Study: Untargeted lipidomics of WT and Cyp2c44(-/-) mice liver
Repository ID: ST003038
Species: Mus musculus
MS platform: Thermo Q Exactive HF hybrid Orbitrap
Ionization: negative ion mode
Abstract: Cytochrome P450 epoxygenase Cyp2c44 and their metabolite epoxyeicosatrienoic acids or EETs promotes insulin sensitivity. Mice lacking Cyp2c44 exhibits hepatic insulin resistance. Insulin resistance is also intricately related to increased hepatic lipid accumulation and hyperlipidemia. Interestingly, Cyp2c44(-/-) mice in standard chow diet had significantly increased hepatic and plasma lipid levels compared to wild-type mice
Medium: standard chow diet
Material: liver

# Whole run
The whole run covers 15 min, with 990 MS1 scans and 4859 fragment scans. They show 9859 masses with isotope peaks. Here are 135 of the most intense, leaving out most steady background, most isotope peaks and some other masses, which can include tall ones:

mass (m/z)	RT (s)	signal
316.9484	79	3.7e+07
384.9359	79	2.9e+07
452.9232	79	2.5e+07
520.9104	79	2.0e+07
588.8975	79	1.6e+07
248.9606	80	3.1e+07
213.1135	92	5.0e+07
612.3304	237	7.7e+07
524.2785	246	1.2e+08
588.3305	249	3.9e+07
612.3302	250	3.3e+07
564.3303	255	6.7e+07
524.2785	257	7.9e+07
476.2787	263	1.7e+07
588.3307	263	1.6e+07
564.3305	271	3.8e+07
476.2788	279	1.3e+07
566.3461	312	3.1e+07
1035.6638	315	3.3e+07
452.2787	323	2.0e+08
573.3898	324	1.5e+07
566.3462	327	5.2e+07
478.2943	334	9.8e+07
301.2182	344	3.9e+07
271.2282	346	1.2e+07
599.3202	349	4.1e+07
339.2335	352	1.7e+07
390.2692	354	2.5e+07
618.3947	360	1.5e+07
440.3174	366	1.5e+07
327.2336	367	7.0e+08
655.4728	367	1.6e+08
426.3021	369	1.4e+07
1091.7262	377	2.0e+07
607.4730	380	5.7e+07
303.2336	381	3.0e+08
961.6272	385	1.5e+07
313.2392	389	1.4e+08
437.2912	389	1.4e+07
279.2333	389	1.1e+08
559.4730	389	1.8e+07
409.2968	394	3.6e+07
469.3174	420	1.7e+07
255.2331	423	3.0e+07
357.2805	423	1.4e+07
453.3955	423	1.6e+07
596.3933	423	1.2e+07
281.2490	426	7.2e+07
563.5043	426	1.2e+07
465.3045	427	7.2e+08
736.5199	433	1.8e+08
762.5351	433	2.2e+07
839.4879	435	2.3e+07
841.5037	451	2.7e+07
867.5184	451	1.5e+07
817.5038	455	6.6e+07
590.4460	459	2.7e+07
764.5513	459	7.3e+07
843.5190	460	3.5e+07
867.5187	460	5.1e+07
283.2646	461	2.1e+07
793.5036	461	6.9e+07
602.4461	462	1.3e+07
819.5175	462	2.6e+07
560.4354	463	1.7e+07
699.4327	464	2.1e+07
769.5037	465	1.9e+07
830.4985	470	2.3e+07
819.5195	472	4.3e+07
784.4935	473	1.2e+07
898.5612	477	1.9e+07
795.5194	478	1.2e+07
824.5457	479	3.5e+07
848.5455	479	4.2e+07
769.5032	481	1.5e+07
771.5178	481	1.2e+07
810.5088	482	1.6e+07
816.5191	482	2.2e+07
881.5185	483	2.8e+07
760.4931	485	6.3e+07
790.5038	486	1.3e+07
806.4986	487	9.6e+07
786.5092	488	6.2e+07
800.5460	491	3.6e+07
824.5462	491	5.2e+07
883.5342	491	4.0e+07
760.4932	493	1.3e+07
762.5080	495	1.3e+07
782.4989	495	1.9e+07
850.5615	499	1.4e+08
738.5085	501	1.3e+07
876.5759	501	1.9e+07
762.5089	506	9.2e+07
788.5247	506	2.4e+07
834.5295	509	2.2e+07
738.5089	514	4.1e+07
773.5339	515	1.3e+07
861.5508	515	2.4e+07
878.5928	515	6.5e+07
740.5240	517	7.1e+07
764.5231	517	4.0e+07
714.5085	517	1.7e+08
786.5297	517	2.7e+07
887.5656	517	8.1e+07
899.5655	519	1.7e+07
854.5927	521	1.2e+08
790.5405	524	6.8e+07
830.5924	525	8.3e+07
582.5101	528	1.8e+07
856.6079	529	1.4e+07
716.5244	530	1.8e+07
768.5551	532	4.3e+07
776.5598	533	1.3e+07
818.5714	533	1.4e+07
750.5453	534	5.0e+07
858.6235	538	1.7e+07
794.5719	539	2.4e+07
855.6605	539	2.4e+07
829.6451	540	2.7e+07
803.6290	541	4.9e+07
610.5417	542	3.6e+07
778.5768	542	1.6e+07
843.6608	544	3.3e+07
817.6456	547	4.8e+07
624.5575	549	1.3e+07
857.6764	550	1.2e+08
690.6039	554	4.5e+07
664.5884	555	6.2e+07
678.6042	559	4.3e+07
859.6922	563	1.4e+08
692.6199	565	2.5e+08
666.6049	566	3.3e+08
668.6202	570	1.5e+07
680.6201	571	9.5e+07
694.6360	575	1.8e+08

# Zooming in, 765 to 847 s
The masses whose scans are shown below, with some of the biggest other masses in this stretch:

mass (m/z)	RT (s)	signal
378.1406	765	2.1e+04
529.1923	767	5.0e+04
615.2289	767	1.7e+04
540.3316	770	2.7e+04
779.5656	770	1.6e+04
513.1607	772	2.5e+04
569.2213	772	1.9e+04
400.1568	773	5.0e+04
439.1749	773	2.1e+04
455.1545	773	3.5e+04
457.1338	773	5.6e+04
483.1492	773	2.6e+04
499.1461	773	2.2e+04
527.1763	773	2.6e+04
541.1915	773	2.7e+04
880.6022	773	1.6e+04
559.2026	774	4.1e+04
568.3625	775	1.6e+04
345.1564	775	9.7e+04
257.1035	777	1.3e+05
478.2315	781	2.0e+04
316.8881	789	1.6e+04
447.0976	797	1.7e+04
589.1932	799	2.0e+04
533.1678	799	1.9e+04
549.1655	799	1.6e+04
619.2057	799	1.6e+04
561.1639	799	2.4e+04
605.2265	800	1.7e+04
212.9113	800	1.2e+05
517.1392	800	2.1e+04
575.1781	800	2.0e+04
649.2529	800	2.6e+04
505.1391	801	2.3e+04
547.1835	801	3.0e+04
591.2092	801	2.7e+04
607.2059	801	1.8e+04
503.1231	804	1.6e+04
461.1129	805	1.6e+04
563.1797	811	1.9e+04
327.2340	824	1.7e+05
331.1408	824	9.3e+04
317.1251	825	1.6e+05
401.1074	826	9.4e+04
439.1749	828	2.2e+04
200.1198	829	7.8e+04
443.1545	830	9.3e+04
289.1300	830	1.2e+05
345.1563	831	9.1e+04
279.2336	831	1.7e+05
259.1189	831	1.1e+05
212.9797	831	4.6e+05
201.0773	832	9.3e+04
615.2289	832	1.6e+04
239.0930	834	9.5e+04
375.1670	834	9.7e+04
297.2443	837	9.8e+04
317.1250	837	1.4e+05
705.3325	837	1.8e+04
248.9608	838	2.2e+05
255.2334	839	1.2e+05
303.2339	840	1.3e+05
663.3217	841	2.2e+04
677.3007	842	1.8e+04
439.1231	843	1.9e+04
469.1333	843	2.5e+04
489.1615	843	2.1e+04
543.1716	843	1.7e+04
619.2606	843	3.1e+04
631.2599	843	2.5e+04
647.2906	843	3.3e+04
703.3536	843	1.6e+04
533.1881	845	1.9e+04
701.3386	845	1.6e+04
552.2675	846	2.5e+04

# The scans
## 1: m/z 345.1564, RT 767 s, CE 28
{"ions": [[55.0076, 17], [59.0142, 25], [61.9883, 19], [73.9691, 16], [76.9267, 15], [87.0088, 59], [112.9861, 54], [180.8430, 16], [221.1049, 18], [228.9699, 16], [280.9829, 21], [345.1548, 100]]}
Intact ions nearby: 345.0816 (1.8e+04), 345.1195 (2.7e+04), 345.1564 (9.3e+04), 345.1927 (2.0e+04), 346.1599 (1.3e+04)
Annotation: Small ions: 87.0088 C3H3O3-, 59.0142 C2H3O2-.

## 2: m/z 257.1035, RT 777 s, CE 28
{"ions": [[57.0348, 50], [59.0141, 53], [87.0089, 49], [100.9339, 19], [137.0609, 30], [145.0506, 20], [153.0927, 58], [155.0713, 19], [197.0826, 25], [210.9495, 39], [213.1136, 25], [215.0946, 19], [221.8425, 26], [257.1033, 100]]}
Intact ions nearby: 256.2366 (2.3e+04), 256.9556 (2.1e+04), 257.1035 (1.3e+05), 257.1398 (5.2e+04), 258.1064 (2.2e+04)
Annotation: Tentative composition C12H17O6-. Estimated probability 0.87.
Peak formulas, by exact mass:
257.1033 C12H17O6- (precursor)
213.1136 C11H17O4- (CO2 lost)
197.0826 C10H13O4- (C2H4O2 lost)
155.0713 C8H11O3-
153.0927 C9H13O2-
145.0506 C6H9O4-
137.0609 C8H9O2-
87.0089 C3H3O3-
59.0141 C2H3O2-
57.0348 C3H5O-

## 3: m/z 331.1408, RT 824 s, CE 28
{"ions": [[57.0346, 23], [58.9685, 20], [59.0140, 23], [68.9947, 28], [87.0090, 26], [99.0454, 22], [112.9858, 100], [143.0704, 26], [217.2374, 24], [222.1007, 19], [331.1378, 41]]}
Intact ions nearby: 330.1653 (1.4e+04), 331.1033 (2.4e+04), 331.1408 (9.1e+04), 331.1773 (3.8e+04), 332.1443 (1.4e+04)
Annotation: Tentative composition C15H23O8-. Another ion of the same compound would help confirm this.

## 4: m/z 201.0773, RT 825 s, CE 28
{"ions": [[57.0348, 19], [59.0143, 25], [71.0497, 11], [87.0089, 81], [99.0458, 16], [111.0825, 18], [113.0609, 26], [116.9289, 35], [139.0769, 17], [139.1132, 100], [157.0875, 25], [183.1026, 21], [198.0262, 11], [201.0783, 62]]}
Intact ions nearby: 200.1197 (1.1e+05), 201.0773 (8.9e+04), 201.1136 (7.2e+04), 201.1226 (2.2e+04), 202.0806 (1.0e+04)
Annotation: Tentative composition C9H13O5-. This scan alone may not settle the call. Estimated probability 0.83. The spectrum may be mixed.
Peak formulas, by exact mass:
201.0783 C9H13O5- (precursor)
157.0875 C8H13O3- (CO2 lost)
139.0769 C8H11O2- (CH2O3 lost)
113.0609 C6H9O2- (C3H4O3 lost)
111.0825 C7H11O- (C2H2O4 lost)
99.0458 C5H7O2-
87.0089 C3H3O3-
71.0497 C4H7O-
59.0143 C2H3O2-
57.0348 C3H5O-

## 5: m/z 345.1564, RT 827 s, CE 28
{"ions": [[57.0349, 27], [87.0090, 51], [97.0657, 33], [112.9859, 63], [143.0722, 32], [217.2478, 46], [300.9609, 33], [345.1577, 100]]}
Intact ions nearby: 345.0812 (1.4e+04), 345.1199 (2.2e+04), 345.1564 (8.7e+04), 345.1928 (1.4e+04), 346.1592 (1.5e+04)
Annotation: Reads as magnesium adduct ion (MgC15H28NO4Cl-). Estimated probability 0.52.

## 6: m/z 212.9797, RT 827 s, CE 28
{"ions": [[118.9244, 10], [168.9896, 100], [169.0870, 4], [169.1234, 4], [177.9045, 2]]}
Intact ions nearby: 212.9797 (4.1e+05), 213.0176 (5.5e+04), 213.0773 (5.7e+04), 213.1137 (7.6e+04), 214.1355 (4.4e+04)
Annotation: [M-H]- of C4HF7O2; best candidate, uncertain: PFBA, O=C(O)C(F)(F)C(F)(F)C(F)(F)F. Estimated probability 0.57. Likely class: Alkyl halides.
Ranked candidates for C4HF7O2 [M-H]-:
PFBA, O=C(O)C(F)(F)C(F)(F)C(F)(F)F, p=57%
other, p=43%
Peak formulas, by exact mass:
168.9896 C3F7- (CO2 lost)

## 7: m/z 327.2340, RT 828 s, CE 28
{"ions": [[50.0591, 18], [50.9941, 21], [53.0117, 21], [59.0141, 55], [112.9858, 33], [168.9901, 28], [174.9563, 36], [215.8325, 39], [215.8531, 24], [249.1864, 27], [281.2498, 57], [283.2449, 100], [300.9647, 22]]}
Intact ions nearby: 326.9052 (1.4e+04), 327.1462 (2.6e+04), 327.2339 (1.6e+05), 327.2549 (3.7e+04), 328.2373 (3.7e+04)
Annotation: Precursor loses CO2 to 283.2449, C6H6 to 249.1864. Small ions: 59.0141 C2H3O2-.

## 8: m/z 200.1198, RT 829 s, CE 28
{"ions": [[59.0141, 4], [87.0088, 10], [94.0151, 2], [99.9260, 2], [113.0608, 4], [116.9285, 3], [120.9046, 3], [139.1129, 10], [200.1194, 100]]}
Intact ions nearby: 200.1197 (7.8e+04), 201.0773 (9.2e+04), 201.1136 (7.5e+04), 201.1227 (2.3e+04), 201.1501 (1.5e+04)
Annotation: Small ions: 139.1129 C9H15O-.

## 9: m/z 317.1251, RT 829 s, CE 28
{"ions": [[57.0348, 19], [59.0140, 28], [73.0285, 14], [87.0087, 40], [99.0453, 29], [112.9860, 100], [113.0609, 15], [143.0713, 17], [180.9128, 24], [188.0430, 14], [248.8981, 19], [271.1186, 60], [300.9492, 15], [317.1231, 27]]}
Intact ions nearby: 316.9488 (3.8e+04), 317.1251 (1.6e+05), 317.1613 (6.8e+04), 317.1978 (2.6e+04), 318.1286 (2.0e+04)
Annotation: Ion formula C14H21O8-; adduct and structure open. Another ion of the same compound would help confirm this. Estimated probability 0.92.
Peak formulas, by exact mass:
317.1231 C14H21O8- (precursor)
271.1186 C13H19O6- (CH2O2 lost)
143.0713 C7H11O3-
113.0609 C6H9O2-
99.0453 C5H7O2-
87.0087 C3H3O3-
59.0140 C2H3O2-
57.0348 C3H5O-

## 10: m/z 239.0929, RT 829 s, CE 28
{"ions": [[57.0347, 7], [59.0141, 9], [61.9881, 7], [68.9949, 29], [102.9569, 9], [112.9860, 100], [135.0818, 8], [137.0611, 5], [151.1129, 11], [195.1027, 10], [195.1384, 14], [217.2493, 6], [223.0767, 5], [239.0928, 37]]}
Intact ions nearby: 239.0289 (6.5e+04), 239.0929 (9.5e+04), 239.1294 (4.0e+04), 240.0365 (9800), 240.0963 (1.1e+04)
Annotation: Ion formula C12H15O5-; adduct and structure open. Another ion of the same compound would help confirm this. Some main peaks are unassigned, so the spectrum may be mixed. The spectrum may be mixed.

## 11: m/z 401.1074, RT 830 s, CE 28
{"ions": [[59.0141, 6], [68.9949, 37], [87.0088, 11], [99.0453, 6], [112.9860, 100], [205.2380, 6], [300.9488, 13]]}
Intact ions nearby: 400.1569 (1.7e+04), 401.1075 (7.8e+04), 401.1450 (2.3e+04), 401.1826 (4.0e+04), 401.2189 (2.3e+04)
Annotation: Small ions: 99.0453 C5H7O2-, 87.0088 C3H3O3-, 59.0141 C2H3O2-. The spectrum may be mixed.

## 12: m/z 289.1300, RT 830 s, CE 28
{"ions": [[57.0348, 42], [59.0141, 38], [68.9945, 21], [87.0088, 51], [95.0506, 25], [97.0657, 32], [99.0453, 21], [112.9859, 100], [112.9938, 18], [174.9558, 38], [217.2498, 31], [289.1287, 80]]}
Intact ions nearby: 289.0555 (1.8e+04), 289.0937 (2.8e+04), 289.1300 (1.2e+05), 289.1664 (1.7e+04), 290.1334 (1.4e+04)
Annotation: Tentative composition C13H21O7-. Another ion of the same compound would help confirm this. Estimated probability 0.89.
Peak formulas, by exact mass:
289.1287 C13H21O7- (precursor)
99.0453 C5H7O2-
97.0657 C6H9O-
95.0506 C6H7O-
87.0088 C3H3O3-
59.0141 C2H3O2-
57.0348 C3H5O-

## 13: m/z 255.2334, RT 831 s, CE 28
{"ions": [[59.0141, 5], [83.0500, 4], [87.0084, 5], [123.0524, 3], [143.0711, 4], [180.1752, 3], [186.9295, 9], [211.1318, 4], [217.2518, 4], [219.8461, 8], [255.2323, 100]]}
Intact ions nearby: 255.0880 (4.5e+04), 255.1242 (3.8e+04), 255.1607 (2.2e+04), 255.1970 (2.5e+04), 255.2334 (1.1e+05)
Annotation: Ion formula C16H31O2-; adduct and structure open. The spectrum may be mixed.

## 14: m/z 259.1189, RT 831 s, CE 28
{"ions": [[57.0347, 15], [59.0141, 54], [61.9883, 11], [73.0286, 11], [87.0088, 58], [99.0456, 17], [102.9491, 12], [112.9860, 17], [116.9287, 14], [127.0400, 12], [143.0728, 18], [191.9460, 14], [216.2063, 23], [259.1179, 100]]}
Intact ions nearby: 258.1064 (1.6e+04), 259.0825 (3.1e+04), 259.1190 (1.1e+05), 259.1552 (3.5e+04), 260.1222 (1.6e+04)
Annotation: Ion formula C12H19O6-; adduct and structure open. This scan alone may not settle the call. Estimated probability 0.97.
Peak formulas, by exact mass:
259.1179 C12H19O6- (precursor)
127.0400 C6H7O3-
99.0456 C5H7O2-
87.0088 C3H3O3-
59.0141 C2H3O2-
57.0347 C3H5O-

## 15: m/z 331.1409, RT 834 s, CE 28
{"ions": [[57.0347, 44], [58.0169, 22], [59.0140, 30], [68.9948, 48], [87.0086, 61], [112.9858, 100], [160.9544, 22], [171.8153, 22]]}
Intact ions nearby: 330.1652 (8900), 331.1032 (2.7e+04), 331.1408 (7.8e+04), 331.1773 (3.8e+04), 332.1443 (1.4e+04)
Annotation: Small ions: 87.0086 C3H3O3-, 59.0140 C2H3O2-, 57.0347 C3H5O-. The spectrum may be mixed.

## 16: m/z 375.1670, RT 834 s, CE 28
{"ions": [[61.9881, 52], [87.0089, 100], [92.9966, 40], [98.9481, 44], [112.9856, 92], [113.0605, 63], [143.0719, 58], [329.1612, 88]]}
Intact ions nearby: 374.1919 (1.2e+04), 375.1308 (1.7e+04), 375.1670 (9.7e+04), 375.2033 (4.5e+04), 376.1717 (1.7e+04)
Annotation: Tentative composition C17H27O9-. This scan alone may not settle the call. Estimated probability 0.72.
Peak formulas, by exact mass:
329.1612 C16H25O7- (CH2O2 lost)
143.0719 C7H11O3-
113.0605 C6H9O2-
87.0089 C3H3O3-

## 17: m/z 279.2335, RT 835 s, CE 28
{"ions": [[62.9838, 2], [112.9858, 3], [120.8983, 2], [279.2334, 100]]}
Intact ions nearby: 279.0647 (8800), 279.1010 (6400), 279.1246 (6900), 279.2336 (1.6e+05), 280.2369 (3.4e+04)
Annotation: Tentative composition C18H31O2-.

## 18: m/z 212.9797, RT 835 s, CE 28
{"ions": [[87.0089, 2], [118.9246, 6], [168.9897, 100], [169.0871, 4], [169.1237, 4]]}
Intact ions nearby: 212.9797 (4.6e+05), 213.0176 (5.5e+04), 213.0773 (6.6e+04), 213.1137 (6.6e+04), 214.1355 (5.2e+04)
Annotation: [M-H]- of C4HF7O2; best candidate, uncertain: PFBA, O=C(O)C(F)(F)C(F)(F)C(F)(F)F. Estimated probability 0.57. Likely class: Alkyl halides.
Ranked candidates for C4HF7O2 [M-H]-:
PFBA, O=C(O)C(F)(F)C(F)(F)C(F)(F)F, p=57%
other, p=43%
Peak formulas, by exact mass:
168.9897 C3F7- (CO2 lost)

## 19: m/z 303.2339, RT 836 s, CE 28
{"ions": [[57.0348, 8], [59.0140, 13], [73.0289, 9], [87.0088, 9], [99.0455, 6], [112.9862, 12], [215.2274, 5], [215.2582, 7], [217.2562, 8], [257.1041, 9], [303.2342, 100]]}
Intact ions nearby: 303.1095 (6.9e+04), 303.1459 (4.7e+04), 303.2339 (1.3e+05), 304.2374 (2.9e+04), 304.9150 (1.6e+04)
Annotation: Tentative composition C20H31O2-. This scan alone may not settle the call. The spectrum may be mixed.

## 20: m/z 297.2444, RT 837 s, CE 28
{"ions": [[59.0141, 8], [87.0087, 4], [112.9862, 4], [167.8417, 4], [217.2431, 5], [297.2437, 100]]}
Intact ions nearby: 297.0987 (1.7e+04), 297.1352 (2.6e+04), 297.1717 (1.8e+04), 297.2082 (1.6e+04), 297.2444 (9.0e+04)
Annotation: Tentative composition C18H33O3-.

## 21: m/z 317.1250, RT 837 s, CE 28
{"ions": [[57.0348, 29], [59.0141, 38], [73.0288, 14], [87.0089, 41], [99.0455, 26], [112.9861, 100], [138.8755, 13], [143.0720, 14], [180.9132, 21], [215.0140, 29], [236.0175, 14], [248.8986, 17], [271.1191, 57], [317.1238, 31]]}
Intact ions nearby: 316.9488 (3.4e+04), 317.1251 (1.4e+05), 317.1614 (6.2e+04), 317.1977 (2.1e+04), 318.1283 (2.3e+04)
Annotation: Tentative composition C14H21O8-. Another ion of the same compound would help confirm this. Estimated probability 0.86.
Peak formulas, by exact mass:
317.1238 C14H21O8- (precursor)
271.1191 C13H19O6- (CH2O2 lost)
143.0720 C7H11O3-
99.0455 C5H7O2-
87.0089 C3H3O3-
73.0288 C3H5O2-
59.0141 C2H3O2-
57.0348 C3H5O-

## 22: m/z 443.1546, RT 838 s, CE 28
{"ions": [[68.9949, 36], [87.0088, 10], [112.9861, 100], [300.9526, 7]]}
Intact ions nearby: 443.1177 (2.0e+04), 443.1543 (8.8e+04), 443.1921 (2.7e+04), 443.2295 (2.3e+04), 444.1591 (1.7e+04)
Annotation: Tentative composition C18H28NaO11-. Another ion of the same compound would help confirm this. Estimated probability 0.50.
Peak formulas, by exact mass:
112.9861 C2H2NaO4-
87.0088 C3H3O3-

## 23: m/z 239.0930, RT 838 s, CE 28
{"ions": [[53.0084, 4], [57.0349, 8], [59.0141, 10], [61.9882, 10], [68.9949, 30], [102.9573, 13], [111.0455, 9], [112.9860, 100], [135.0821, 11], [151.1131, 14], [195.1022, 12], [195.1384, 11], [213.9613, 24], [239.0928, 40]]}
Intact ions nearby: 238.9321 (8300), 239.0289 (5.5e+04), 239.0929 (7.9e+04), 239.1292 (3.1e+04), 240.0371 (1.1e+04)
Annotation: Ion formula C12H15O5-; adduct and structure open. Another ion of the same compound would help confirm this. Some main peaks are unassigned, so the spectrum may be mixed. The spectrum may be mixed.

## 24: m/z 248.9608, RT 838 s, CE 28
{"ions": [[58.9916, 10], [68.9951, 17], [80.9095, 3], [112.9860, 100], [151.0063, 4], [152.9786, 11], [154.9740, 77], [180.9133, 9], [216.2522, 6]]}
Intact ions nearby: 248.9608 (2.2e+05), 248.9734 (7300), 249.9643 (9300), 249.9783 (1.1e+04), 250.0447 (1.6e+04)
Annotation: Likely inorganic or metal-containing ion. Estimated probability 0.80.

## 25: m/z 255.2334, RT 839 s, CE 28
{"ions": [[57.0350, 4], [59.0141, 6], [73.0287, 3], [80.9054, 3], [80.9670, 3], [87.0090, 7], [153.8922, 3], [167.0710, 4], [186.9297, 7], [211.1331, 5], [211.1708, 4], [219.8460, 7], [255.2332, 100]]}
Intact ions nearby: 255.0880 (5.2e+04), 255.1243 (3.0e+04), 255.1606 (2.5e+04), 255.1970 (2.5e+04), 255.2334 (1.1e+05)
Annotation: Tentative composition C16H31O2-. Possibly formed in the source. The spectrum may be mixed.

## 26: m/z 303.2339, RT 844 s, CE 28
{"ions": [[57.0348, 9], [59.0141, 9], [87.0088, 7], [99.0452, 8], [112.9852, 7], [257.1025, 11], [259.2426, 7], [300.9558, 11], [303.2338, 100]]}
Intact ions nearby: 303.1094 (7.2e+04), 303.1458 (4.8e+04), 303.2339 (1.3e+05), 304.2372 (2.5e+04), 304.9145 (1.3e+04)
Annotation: Tentative composition C20H31O2-. This scan alone may not settle the call. The spectrum may be mixed.

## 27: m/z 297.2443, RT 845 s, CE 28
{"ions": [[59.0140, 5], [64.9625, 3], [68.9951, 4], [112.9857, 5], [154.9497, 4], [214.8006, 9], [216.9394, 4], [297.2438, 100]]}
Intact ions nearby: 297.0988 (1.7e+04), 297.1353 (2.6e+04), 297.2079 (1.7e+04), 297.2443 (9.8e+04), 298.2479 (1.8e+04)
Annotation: Ion formula C18H33O3-; adduct and structure open. This scan alone may not settle the call.

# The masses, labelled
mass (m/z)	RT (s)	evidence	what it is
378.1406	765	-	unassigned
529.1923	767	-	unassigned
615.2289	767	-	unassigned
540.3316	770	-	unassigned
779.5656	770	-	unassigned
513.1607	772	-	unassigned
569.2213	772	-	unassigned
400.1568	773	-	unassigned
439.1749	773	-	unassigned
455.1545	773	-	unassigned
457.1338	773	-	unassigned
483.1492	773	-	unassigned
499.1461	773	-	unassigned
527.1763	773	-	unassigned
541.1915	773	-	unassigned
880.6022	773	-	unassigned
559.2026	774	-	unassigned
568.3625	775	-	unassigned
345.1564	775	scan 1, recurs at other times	unassigned (perhaps background, or a peak's tail)
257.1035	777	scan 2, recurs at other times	tentatively C12H17O6- (perhaps background, or a peak's tail)
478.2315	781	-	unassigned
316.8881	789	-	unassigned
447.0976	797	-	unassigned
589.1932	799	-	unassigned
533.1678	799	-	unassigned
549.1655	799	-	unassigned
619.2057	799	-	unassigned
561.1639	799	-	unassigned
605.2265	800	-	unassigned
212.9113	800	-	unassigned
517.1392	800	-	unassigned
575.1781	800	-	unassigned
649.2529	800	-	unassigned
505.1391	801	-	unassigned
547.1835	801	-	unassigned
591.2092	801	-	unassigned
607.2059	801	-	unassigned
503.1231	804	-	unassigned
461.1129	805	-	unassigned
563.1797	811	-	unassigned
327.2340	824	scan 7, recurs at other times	unassigned (perhaps background, or a peak's tail)
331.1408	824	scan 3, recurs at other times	tentatively C15H23O8- (perhaps background, or a peak's tail)
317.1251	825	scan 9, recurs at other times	probably C14H21O8- (perhaps background, or a peak's tail)
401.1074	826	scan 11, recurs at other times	unassigned (perhaps background, or a peak's tail)
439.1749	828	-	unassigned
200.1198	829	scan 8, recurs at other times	unassigned (perhaps background, or a peak's tail)
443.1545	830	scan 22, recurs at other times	tentatively C18H28NaO11- (perhaps background, or a peak's tail)
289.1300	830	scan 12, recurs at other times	tentatively C13H21O7- (perhaps background, or a peak's tail)
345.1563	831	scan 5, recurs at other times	probably a magnesium adduct ion (perhaps background, or a peak's tail)
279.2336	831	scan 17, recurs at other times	tentatively C18H31O2- (perhaps background, or a peak's tail)
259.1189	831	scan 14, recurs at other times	probably C12H19O6- (perhaps background, or a peak's tail)
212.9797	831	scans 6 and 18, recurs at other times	tentatively PFBA, C4HF7O2 [M-H]-, usually a lab contaminant (perhaps background, or a peak's tail)
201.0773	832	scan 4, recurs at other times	tentatively C9H13O5- (the spectrum may be mixed) (perhaps background, or a peak's tail)
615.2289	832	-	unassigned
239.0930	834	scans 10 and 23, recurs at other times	probably C12H15O5- (the spectrum may be mixed) (perhaps background, or a peak's tail)
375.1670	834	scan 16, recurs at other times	tentatively C17H27O9- (perhaps background, or a peak's tail)
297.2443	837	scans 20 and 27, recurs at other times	tentatively C18H33O3- (perhaps background, or a peak's tail)
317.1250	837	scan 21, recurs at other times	tentatively C14H21O8- (perhaps background, or a peak's tail)
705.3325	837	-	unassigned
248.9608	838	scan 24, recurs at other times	probably an inorganic or metal-containing ion (perhaps background, or a peak's tail)
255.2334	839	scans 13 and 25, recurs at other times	probably C16H31O2- (the spectrum may be mixed) (perhaps background, or a peak's tail)
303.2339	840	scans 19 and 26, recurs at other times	tentatively C20H31O2- (the spectrum may be mixed) (perhaps background, or a peak's tail)
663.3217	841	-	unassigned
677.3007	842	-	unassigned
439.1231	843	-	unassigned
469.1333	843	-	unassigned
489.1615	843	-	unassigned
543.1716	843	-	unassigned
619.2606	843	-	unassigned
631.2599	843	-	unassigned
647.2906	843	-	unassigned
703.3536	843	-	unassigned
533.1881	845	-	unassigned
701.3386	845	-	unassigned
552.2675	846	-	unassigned